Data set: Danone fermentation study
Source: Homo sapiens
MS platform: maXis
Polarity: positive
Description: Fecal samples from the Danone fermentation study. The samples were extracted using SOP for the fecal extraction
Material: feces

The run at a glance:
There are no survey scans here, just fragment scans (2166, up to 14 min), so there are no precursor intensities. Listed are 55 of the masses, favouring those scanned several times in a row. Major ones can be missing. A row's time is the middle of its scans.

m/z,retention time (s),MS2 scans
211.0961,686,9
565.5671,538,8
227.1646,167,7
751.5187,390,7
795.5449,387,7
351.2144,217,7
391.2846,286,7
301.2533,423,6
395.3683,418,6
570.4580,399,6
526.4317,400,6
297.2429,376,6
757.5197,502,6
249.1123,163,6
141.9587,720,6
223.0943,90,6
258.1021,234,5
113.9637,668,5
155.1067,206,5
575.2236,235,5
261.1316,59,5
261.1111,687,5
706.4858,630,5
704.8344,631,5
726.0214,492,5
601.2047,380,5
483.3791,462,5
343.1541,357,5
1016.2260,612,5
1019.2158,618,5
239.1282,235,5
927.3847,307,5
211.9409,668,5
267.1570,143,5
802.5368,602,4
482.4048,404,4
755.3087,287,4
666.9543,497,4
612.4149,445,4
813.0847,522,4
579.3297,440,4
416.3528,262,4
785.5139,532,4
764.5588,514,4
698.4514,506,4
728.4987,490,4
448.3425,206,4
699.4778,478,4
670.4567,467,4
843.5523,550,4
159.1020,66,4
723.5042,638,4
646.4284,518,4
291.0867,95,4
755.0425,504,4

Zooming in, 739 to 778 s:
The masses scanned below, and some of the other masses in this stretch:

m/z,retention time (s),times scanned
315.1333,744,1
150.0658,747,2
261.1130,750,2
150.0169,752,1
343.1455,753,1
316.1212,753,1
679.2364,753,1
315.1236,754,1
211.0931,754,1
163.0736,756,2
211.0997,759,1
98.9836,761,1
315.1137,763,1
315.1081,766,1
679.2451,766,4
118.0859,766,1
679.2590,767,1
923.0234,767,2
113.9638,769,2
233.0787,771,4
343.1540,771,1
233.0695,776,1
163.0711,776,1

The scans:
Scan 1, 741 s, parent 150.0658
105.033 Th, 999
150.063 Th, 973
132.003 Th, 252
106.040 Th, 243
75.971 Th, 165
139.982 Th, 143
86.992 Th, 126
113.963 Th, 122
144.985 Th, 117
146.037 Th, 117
Composition C7H8N3O+; not identified further. A better scan would help confirm this.

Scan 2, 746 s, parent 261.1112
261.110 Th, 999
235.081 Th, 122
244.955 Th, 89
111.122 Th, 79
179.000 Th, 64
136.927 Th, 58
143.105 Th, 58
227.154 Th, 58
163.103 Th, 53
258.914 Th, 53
Tentative composition C13H18NaO4+. Another ion of the same compound would help confirm this.

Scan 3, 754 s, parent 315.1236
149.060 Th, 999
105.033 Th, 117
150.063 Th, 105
[M+H]+ of C18H18O5; probably Diethylene glycol dibenzoate, O=C(OCCOCCOC(=O)c1ccccc1)c1ccccc1 or a near isomer. Estimated probability 0.89.
Fragment ions: 149.060 C9H9O2+; 105.033 C7H5O+
Candidates for C18H18O5 [M+H]+, with the chance of each: Diethylene glycol dibenzoate, O=C(OCCOCCOC(=O)c1ccccc1)c1ccccc1 (0.42); other (0.58)

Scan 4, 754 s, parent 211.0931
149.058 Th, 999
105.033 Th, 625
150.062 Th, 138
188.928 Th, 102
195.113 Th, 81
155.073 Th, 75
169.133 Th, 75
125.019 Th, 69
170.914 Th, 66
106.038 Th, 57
Tentative composition C9H16NaO4+. A better scan would help confirm this. Estimated probability 0.72.
Fragment ions: 149.058 C7H10NaO2+ loss of C2H6O2; 105.033 C7H5O+

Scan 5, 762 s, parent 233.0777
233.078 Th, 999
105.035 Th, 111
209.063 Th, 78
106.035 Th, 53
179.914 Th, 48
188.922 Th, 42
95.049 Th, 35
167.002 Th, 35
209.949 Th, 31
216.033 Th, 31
Tentative composition C11H14NaO4+. A better scan would help confirm this.

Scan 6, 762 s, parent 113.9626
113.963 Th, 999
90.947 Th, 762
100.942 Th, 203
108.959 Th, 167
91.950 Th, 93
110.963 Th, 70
Reads as inorganic or metal-containing ion. Estimated probability 0.80.

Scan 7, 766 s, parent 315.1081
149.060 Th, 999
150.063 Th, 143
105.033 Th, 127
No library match. Ranked ion formulas (unconfirmed): C15H15N4O4+, score 0.44.

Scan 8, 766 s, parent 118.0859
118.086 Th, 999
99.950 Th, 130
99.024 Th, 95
Tentative composition C5H12NO2+. A better scan would help confirm this.

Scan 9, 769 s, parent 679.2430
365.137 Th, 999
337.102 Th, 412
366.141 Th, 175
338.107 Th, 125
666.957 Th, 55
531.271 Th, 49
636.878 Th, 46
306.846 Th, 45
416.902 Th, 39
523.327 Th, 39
Tentative composition C35H35N8O5S+. A better scan would help confirm this. Estimated probability 0.73.
Candidates for C35H34N8O5S [M+H]+, with the chance of each: [C-]#[N+]C(=Cc1cc2c(s1)-c1ccc(N(C)CCOC(=O)NCc3ccc(COc4nc(N)nc5nc[nH]c45)cc3)cc1C2(C)C)C(=O)OC (0.13); COC(=O)C(C#N)=Cc1cc2c(s1)-c1ccc(N(C)CCOC(=O)NCc3ccc(COc4nc(N)nc5nc[nH]c45)cc3)cc1C2(C)C (0.05); other (0.82)

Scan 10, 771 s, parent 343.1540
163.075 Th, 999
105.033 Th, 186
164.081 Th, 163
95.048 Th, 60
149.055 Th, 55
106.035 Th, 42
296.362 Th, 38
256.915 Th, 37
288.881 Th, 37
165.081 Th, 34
[M+H]+ of C20H22O5, probably Di(propylene glycol) dibenzoate, CC(COCC(C)OC(=O)c1ccccc1)OC(=O)c1ccccc1. A better scan would help confirm this. Estimated probability 0.75.
Fragment ions: 163.075 C10H11O2+ (*CC(C)OC(=O)c1ccccc1); 105.033 C7H5O+ benzoyl; 95.048 C6H7O+
Candidates for C20H22O5 [M+H]+, with the chance of each: Di(propylene glycol) dibenzoate, CC(COCC(C)OC(=O)c1ccccc1)OC(=O)c1ccccc1 (0.75); 2-(2-benzoyloxypropoxy)propyl benzoate, CC(COC(=O)c1ccccc1)OCC(C)OC(=O)c1ccccc1 (0.04); other (0.21)

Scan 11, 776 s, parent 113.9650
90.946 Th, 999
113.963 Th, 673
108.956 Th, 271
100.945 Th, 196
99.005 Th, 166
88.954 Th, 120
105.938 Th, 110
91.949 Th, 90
Likely iron adduct ion: FeC2H4NO+. Estimated probability 0.96.

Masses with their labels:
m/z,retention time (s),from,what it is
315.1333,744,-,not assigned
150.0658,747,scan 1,probably C7H8N3O+
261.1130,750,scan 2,tentatively C13H18NaO4+
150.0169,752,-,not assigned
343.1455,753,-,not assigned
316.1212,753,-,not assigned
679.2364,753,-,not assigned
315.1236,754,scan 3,"likely Diethylene glycol dibenzoate or an isomer, C18H18O5 [M+H]+, usually a lab contaminant"
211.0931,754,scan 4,tentatively C9H16NaO4+
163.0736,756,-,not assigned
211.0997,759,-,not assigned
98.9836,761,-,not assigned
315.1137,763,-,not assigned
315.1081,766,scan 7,not assigned
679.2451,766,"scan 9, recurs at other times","tentatively C35H35N8O5S+ (perhaps background, or a peak's tail)"
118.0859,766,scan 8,tentatively C5H12NO2+
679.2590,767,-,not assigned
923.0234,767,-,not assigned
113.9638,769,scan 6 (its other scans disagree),probably an inorganic or metal-containing ion
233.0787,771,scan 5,tentatively C11H14NaO4+
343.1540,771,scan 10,"likely Di(propylene glycol) dibenzoate, C20H22O5 [M+H]+, usually a lab contaminant"
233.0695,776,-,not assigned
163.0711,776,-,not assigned